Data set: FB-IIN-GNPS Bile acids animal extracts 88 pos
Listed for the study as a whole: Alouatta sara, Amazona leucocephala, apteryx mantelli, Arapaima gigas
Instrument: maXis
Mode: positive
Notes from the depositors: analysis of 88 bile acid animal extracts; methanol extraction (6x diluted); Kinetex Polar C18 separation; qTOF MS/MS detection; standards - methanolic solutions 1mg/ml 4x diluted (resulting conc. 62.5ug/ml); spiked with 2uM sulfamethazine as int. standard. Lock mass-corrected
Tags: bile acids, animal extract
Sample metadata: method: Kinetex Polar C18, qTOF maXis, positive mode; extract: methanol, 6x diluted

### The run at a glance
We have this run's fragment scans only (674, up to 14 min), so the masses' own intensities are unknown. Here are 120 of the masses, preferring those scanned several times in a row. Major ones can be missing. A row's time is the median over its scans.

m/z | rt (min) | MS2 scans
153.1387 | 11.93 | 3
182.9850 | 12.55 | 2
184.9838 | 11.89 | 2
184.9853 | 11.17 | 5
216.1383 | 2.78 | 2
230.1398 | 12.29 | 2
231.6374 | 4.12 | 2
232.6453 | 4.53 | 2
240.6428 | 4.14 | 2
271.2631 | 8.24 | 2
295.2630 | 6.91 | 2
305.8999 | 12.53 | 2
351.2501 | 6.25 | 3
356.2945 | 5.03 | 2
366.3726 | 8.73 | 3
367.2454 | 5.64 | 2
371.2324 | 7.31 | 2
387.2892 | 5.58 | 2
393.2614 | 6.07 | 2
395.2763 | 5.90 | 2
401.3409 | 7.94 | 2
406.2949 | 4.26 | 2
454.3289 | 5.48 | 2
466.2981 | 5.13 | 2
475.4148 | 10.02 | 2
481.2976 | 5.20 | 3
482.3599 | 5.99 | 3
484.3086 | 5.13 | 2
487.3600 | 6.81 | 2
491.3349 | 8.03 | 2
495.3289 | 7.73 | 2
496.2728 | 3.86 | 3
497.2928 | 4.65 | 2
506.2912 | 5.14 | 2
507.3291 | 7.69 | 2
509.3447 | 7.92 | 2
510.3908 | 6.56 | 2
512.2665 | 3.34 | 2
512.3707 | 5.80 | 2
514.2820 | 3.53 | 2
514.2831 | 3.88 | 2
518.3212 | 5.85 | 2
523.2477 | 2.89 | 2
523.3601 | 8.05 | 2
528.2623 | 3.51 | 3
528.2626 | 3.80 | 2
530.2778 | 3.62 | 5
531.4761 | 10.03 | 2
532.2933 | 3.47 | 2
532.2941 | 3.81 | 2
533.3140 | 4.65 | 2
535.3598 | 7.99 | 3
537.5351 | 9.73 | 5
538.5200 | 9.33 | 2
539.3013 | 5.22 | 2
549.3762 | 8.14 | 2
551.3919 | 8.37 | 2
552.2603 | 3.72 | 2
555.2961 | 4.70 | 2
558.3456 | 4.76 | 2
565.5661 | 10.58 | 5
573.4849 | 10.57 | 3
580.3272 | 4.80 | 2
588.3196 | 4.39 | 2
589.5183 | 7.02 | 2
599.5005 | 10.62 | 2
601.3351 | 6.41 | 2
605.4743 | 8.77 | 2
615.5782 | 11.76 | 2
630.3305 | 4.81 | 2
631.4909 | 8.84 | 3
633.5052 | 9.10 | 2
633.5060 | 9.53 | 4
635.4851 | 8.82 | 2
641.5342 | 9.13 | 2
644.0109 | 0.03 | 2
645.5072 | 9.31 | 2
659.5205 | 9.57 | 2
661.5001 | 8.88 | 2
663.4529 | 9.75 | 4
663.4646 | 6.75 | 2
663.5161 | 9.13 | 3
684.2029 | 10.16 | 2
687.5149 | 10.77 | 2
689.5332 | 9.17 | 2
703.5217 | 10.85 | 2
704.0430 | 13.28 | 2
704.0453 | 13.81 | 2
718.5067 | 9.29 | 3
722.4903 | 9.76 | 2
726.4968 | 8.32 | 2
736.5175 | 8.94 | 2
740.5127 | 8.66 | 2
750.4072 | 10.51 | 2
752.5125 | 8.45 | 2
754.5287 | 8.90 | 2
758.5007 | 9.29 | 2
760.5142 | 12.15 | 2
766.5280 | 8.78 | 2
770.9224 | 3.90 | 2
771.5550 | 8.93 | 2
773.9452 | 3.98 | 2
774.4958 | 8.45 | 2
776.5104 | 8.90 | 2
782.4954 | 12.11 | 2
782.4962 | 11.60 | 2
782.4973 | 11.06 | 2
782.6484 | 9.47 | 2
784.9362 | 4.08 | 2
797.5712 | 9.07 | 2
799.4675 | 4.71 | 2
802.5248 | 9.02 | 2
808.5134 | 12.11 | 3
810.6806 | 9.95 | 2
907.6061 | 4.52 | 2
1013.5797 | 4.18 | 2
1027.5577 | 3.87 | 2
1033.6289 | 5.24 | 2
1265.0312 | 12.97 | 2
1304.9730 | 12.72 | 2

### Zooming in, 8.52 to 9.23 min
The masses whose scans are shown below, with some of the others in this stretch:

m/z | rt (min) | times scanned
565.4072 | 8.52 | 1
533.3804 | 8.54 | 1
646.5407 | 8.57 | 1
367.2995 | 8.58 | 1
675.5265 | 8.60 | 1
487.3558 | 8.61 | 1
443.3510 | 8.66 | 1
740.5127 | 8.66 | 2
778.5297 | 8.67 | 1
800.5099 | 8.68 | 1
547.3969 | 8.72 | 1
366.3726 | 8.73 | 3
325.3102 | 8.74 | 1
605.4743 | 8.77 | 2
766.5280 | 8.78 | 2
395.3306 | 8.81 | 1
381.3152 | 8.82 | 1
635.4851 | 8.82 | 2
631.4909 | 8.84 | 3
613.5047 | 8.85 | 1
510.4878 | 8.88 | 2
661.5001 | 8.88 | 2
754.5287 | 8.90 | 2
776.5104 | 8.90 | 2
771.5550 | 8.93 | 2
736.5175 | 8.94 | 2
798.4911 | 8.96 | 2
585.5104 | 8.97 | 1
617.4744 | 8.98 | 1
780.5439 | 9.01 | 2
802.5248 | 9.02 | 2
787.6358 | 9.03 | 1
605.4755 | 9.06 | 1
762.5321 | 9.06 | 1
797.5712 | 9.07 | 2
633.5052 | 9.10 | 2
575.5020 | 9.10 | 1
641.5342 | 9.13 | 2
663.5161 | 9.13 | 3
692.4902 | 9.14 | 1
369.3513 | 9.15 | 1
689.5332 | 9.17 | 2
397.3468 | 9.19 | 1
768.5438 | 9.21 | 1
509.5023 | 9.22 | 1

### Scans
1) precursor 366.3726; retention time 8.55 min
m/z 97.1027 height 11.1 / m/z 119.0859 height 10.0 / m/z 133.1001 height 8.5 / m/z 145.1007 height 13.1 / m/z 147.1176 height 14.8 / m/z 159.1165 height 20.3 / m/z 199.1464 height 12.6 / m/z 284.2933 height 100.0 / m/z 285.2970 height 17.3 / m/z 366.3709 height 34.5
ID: Tentative composition C24H48NO+.

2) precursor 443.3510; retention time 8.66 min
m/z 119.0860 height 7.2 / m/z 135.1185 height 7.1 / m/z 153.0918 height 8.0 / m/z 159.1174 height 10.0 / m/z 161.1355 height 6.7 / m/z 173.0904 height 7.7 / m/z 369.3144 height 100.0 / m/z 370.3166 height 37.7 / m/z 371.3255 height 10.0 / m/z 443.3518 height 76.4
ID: Tentative composition C29H47O3+.
Ranked candidates for C29H46O3 [M+H]+:
- CC=CC(OC(=O)CC)C(C)C1CCC2C3CC(OC)C45CC4CCC5(C)C3CCC12C 0.13
- CC(=O)OCC(C)C(=O)CCC(C)C1CCC2C3CC=C4CCCCC4(C)C3CCC12C 0.04
- COC(=O)C12CCCC(C)C1C1=CCC3C(C)(CCC4C(C)(C)C(O)CCC43C)C1CC2 0.04
- something else 0.79
Fragment ions:
- 119.0860: C9H11+
- 153.0918: C9H13O2+
- 159.1174: C12H15+
- 369.3144: C26H41O+
- 443.3518: C29H47O3+ precursor

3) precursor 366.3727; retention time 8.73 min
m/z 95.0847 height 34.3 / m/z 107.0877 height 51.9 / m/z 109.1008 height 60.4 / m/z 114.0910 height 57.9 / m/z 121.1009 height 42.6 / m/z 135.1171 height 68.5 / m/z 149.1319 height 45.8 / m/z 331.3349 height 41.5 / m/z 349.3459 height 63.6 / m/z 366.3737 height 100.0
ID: Likely formula C24H47NO ([M+H]+, ion C24H48NO+). Class: Fatty Acyls.
Fragment ions:
- 95.0847: C7H11+
- 109.1008: C8H13+
- 114.0910: C6H12NO+
- 121.1009: C9H13+
- 135.1171: C10H15+
- 149.1319: C11H17+
- 331.3349: C24H43+
- 349.3459: C24H45O+
- 366.3737: C24H48NO+ precursor

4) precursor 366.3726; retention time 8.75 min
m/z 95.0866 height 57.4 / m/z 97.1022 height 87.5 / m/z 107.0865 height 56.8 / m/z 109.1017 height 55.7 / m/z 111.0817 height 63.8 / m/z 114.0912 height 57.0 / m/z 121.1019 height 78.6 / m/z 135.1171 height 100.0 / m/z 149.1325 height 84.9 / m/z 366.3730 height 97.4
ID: A weak lead: FA 24:1 amide, C24H47NO, [M+H]+.
Fragment ions:
- 97.1022: C7H13+
- 107.0865: C8H11+
- 109.1017: C8H13+
- 114.0912: C6H12NO+
- 121.1019: C9H13+
- 135.1171: C10H15+
- 149.1325: C11H17+
- 366.3730: C24H48NO+ precursor

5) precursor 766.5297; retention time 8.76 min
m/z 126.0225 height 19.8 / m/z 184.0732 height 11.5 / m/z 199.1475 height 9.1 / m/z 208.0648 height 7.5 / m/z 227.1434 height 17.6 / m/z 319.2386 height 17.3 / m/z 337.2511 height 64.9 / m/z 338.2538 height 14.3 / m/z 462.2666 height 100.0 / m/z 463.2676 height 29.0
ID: Tentative composition C39H76NO13+. The call may need more than this one scan.

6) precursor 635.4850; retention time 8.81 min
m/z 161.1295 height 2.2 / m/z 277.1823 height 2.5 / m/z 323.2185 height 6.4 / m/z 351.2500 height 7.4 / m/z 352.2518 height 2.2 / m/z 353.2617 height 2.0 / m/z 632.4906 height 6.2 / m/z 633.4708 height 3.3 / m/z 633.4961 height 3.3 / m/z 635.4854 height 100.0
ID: Not annotated.

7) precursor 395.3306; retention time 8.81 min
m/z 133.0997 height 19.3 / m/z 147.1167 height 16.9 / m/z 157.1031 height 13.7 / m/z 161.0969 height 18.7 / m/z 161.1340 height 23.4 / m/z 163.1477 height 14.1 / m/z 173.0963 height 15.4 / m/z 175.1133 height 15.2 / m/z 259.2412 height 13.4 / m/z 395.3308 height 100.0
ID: Tentative composition C28H43O+.

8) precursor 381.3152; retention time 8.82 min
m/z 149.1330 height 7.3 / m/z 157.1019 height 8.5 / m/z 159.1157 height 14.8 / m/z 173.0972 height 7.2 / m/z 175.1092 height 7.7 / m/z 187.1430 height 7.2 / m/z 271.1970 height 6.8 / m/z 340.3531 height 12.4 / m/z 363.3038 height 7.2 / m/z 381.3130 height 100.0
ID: Tentative composition C27H41O+.

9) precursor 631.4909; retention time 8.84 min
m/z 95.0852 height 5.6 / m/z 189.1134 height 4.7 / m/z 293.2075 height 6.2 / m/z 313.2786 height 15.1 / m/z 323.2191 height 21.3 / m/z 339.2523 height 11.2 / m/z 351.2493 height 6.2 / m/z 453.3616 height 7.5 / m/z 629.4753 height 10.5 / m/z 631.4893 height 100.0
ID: Tentative composition C37H68NaO6+.

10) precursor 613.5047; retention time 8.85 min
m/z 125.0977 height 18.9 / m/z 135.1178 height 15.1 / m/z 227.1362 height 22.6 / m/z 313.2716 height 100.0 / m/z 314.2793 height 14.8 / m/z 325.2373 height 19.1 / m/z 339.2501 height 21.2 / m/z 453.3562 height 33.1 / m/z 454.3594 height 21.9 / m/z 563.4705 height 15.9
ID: No annotation.

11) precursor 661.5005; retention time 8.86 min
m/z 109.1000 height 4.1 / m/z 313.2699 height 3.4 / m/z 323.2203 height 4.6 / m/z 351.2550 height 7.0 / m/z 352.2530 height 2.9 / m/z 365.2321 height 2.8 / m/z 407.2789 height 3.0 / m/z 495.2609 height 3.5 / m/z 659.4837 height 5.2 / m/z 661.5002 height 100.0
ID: No annotation.

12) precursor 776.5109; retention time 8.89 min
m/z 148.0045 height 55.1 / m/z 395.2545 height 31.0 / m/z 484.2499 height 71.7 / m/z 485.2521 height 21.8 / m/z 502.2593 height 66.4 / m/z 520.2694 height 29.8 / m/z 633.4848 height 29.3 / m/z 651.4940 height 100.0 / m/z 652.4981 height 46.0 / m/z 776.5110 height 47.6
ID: Likely formula C42H75NO8S ([M+Na]+, ion C42H75NNaO8S+). This ion alone may not settle the call.
Fragment ions:
- 148.0045: C2H7NNaO3S+
- 395.2545: C24H36NaO3+
- 484.2499: C25H40O7S+•
- 502.2593: C26H41NNaO5S+
- 520.2694: C26H43NNaO6S+
- 651.4940: C40H68NaO5+
- 776.5110: C42H75NNaO8S+ precursor

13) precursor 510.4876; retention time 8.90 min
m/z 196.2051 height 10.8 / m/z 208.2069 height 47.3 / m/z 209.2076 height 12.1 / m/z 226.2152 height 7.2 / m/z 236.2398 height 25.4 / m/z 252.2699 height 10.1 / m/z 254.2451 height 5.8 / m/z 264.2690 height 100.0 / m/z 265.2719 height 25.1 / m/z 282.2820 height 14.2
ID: A weak lead: Cer 32:1;O2, C32H63NO3, [M+H]+. This scan alone may not settle the call.
Fragment ions:
- 196.2051: C13H26N+
- 208.2069: C14H26N+
- 264.2690: C18H34N+

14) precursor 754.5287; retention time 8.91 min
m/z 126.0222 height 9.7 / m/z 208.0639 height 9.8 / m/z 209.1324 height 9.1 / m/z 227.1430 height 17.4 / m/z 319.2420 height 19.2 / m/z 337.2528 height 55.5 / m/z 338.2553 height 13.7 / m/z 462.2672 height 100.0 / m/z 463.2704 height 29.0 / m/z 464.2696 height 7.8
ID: Comes out with scan 12, and together they fit one molecule, C42H75NO8S, as [M+Na]+ there and [M+H]+ here. That would make the ion C42H76NO8S+.

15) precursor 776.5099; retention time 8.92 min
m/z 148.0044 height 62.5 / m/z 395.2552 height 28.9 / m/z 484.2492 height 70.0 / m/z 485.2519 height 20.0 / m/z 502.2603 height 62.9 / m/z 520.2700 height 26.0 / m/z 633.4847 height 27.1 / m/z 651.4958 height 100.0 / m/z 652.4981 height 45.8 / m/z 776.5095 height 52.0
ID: Likely formula C42H75NO8S ([M+Na]+, ion C42H75NNaO8S+). This ion alone may not settle the call.
Fragment ions:
- 148.0044: C2H7NNaO3S+
- 395.2552: C24H36NaO3+
- 484.2492: C25H40O7S+•
- 502.2603: C26H41NNaO5S+
- 520.2700: C26H43NNaO6S+
- 651.4958: C40H68NaO5+
- 776.5095: C42H75NNaO8S+ precursor

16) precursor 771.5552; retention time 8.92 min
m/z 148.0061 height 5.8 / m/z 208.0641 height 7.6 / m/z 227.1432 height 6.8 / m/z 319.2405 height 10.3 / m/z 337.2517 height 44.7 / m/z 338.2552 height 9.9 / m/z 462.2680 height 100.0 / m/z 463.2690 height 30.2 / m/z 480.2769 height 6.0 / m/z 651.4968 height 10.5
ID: Elutes with scan 12, and together they fit one molecule, C42H75NO8S, as [M+Na]+ there and [M+NH4]+ here. The ion is then C42H79N2O8S+.

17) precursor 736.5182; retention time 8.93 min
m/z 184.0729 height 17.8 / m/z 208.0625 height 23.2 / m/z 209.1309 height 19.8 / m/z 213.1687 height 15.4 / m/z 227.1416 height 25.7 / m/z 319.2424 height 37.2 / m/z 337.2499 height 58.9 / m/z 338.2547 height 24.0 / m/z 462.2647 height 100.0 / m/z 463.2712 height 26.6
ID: Tentative composition C42H74NO7S+. This ion alone may not settle the call.
Fragment ions:
- 319.2424: C24H31+
- 463.2712: C23H43O7S+

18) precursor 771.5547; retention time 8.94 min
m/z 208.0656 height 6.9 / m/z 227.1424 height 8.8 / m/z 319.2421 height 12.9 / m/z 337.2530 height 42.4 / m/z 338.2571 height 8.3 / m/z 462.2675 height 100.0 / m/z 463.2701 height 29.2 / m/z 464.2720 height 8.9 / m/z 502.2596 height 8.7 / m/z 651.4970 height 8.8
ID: Elutes with scan 12, and the two masses fit one molecule, C42H75NO8S, as [M+Na]+ there and [M+NH4]+ here. So this ion is probably C42H79N2O8S+.

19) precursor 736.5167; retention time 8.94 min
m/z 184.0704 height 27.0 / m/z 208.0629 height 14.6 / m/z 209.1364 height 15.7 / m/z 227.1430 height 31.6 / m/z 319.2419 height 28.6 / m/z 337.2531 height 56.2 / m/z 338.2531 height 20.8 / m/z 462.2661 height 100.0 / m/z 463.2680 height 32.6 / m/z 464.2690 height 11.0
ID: Tentative composition C42H74NO7S+.
Fragment ions:
- 208.0629: C7H14NO4S+
- 209.1364: C13H21S+
- 227.1430: C16H19O+
- 319.2419: C24H31+
- 337.2531: C24H33O+
- 338.2531: C16H36NO6+
- 462.2661: C26H40NO4S+

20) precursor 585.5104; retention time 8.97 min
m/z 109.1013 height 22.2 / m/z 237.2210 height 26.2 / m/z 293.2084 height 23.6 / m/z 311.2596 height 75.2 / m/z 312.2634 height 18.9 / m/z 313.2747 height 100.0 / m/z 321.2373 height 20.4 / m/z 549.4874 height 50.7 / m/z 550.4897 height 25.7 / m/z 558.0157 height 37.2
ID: Tentative composition C35H69O6+.

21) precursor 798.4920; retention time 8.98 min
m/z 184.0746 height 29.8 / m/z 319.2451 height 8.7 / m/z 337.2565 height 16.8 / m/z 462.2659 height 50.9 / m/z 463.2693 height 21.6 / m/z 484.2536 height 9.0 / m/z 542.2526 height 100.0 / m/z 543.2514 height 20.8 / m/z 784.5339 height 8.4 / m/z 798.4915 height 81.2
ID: Appears at about the same time as scan 12, and together they fit one molecule, C42H75NO8S, as [M+Na]+ there and [M+2Na-H]+ here. Without that clue: No confident match or formula.

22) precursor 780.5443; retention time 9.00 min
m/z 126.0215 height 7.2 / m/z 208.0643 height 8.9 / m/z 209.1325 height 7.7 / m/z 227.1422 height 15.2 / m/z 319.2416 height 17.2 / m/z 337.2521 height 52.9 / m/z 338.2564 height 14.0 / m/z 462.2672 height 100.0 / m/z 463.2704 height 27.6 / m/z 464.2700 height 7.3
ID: Likely formula C44H77NO8S ([M+H]+, ion C44H78NO8S+).
Ranked candidates for C44H77NO8S [M+H]+:
- CCCCCCCCC=CCCCCCCCC(=O)OC1CCC2(C)C(C1)CC(O)C1C2CC(O)C2(C)C(C(C)CCC(=O)NCCS(=O)(=O)O)CCC12 (in silico) 0.18
- CCCCCCCCC=CCCCCCCCC(=O)OC1CC2CC(O)CCC2(C)C2CC(O)C3(C)C(C(C)CCC(=O)NCCS(=O)(=O)O)CCC3C12 (in silico) 0.04
- something else 0.78
Fragment ions:
- 126.0215: C2H8NO3S+
- 208.0643: C7H14NO4S+
- 209.1325: C16H17+
- 227.1422: C16H19O+
- 319.2416: C24H31+
- 337.2521: C24H33O+
- 462.2672: C26H40NO4S+

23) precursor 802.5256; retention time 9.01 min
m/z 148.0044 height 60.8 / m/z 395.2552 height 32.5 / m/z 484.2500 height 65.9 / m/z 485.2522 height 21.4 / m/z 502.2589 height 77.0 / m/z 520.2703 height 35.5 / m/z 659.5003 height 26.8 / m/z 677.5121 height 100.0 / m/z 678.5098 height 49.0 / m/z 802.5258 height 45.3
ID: Appears at about the same time as scan 22, and the two masses fit one molecule, C44H77NO8S, as [M+H]+ there and [M+Na]+ here. The ion is then C44H77NNaO8S+.
Fragment ions:
- 148.0044: C2H7NNaO3S+
- 395.2552: C24H36NaO3+
- 484.2500: C26H39NNaO4S+
- 502.2589: C26H41NNaO5S+
- 520.2703: C26H43NNaO6S+
- 677.5121: C42H70NaO5+
- 802.5258: C44H77NNaO8S+ precursor

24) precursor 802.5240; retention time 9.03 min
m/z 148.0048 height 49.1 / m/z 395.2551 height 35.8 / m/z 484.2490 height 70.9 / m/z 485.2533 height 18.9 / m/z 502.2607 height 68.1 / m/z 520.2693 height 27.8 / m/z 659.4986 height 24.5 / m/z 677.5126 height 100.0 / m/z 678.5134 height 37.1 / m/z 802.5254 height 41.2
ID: Elutes with scan 22, and the two masses fit one molecule, C44H77NO8S, as [M+H]+ there and [M+Na]+ here. The ion is then C44H77NNaO8S+.
Fragment ions:
- 148.0048: C2H7NNaO3S+
- 395.2551: C24H36NaO3+
- 484.2490: C26H39NNaO4S+
- 502.2607: C26H41NNaO5S+
- 520.2693: C26H43NNaO6S+
- 802.5254: C44H77NNaO8S+ precursor

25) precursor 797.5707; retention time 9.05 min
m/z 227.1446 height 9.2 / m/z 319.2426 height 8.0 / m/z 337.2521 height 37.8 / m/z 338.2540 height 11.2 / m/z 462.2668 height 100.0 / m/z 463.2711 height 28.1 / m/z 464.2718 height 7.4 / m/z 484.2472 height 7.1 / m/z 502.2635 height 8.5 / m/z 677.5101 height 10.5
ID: Appears at about the same time as scan 22, and together they fit one molecule, C44H77NO8S, as [M+H]+ there and [M+NH4]+ here. So this ion is probably C44H81N2O8S+.

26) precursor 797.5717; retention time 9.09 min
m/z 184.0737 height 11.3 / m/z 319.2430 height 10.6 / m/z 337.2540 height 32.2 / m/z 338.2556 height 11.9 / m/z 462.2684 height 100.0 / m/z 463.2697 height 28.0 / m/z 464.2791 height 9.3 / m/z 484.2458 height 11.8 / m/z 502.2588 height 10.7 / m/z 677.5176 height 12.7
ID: Comes out with scan 22, and the two masses fit one molecule, C44H77NO8S, as [M+H]+ there and [M+NH4]+ here. The ion is then C44H81N2O8S+.

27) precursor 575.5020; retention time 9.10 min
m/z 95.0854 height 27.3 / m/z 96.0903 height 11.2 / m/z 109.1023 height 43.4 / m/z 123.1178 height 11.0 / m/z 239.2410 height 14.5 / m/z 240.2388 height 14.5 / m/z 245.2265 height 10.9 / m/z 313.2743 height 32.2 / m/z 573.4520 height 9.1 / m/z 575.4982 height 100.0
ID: By mass alone: 95.0854 C7H11+.

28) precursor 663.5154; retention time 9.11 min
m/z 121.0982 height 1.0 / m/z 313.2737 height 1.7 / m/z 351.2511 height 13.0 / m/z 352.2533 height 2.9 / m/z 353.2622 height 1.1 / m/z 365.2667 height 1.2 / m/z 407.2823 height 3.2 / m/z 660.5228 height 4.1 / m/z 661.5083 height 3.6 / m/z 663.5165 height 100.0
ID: Likely formula C38H72O7 ([M+Na]+, ion C38H72NaO7+). This scan alone may not settle the call.
Fragment ions:
- 313.2737: C19H37O3+
- 351.2511: C19H36NaO4+
- 365.2667: C20H38NaO4+
- 663.5165: C38H72NaO7+ precursor

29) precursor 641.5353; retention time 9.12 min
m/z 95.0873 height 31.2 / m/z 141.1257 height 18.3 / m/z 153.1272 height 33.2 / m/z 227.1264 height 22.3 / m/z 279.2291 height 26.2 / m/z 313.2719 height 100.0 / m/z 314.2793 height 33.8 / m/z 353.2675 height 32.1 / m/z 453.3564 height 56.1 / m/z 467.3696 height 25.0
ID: Appears at about the same time as scan 28, and the two masses fit one molecule, C38H72O7, as [M+Na]+ there and [M+H]+ here. So this ion is probably C38H73O7+.

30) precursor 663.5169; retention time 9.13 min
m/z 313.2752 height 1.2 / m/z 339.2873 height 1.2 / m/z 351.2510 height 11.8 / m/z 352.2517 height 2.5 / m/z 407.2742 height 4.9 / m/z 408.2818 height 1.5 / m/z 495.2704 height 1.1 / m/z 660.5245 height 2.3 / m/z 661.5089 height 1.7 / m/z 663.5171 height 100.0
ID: Likely formula C38H72O7 ([M+Na]+, ion C38H72NaO7+).

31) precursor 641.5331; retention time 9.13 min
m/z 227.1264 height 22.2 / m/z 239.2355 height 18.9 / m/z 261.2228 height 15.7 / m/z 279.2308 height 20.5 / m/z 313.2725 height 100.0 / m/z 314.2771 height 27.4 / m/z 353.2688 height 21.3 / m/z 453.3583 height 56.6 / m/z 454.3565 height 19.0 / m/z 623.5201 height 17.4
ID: Elutes with scan 28, and together they fit one molecule, C38H72O7, as [M+Na]+ there and [M+H]+ here. So this ion is probably C38H73O7+.
Fragment ions:
- 279.2308: C18H31O2+
- 313.2725: C19H37O3+
- 353.2688: C21H37O4+
- 453.3583: C27H49O5+

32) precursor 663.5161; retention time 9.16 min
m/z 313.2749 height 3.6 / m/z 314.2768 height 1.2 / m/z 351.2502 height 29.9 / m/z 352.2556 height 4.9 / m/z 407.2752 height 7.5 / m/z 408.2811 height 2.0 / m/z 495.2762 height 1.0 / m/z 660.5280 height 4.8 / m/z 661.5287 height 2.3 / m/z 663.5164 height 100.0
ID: Likely formula C38H72O7 ([M+Na]+, ion C38H72NaO7+). Class: Glycerolipids.
Ranked candidates for C38H72O7 [M+Na]+:
- CCCCCCCCCCCCCCCC(=O)OCC(CO)OC(=O)CCCCCCCC(=O)OCCCCCCCCCC (in silico) 0.07
- CCCCCCCCCCCCCCCC(=O)OCC(CO)OC(=O)CCCCCCCCCCCCCCCC(=O)OCC (in silico) 0.04
- something else 0.89
Fragment ions:
- 313.2749: C19H37O3+
- 351.2502: C19H36NaO4+
- 407.2752: C22H40NaO5+
- 663.5164: C38H72NaO7+ precursor

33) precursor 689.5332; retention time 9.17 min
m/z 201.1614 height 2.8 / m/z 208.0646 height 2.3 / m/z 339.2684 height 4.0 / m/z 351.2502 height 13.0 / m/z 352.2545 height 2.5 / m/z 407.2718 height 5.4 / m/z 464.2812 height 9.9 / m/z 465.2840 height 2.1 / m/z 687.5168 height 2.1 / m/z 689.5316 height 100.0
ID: Unassigned.

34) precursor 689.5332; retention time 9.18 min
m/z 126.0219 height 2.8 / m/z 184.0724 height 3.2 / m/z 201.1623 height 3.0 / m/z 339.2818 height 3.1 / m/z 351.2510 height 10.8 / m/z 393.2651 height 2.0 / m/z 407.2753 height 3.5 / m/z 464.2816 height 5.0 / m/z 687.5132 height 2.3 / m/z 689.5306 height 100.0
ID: Unassigned.

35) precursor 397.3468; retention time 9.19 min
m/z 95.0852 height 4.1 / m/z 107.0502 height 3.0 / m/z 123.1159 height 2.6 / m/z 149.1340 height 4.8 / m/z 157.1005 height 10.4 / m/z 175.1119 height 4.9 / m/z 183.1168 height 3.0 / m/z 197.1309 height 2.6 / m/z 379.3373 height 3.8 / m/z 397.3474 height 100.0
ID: Composition C28H45O+; not identified further.

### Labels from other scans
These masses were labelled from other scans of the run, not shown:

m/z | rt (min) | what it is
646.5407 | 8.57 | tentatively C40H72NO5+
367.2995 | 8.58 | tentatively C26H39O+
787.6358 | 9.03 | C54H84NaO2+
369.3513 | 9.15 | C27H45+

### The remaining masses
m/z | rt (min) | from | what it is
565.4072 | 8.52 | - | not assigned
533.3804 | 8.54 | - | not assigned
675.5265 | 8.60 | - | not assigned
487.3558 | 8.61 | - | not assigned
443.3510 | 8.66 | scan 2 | tentatively C29H47O3+
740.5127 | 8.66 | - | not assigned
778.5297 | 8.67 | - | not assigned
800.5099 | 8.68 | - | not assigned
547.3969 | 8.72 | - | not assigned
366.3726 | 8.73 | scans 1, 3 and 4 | tentatively FA 24:1 amide, C24H47NO [M+H]+, usually a lab contaminant
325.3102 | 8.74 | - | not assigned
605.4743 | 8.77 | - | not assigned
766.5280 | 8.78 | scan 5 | tentatively C39H76NO13+
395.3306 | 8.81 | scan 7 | tentatively C28H43O+
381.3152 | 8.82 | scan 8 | tentatively C27H41O+
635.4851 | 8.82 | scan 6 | not assigned
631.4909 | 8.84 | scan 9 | tentatively C37H68NaO6+
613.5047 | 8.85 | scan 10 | not assigned
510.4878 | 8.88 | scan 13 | tentatively Cer 32:1;O2, C32H63NO3 [M+H]+
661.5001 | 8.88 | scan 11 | not assigned
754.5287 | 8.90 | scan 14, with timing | probably [M+H]+ of the molecule that gives 776.5104 (C42H75NO8S)
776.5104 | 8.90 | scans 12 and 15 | probably C42H75NO8S [M+Na]+
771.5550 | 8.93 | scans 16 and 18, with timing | probably [M+NH4]+ of the molecule that gives 776.5104 (C42H75NO8S)
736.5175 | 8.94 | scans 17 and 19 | tentatively C42H74NO7S+
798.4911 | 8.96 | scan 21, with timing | probably [M+2Na-H]+ of the molecule that gives 776.5104 (C42H75NO8S)
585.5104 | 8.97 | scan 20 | tentatively C35H69O6+
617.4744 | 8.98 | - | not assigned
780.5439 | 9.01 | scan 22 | probably C44H77NO8S [M+H]+
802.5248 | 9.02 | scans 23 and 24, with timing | probably [M+Na]+ of the molecule that gives 780.5439 (C44H77NO8S)
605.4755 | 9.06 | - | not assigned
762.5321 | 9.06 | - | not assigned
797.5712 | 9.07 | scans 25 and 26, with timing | probably [M+NH4]+ of the molecule that gives 780.5439 (C44H77NO8S)
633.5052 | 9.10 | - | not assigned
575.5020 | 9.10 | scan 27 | not assigned
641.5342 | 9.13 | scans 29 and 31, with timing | probably [M+H]+ of the molecule that gives 663.5161 (C38H72O7)
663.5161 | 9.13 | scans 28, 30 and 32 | probably C38H72O7 [M+Na]+
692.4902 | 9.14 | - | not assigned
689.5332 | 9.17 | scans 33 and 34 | not assigned
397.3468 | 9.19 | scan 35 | probably C28H45O+
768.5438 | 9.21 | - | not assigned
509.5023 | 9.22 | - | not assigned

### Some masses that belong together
- At 8.90 min, 4 masses probably come from one molecule, C42H75NO8S: 776.5104 [M+Na]+, 754.5287 [M+H]+, 771.5550 [M+NH4]+ and 798.4911 [M+2Na-H]+.
- At 9.01 min, 3 masses probably come from one molecule, C44H77NO8S: 780.5439 [M+H]+, 802.5248 [M+Na]+ and 797.5712 [M+NH4]+.
- At 9.13 min, 2 masses probably come from one molecule, C38H72O7: 663.5161 [M+Na]+ and 641.5342 [M+H]+.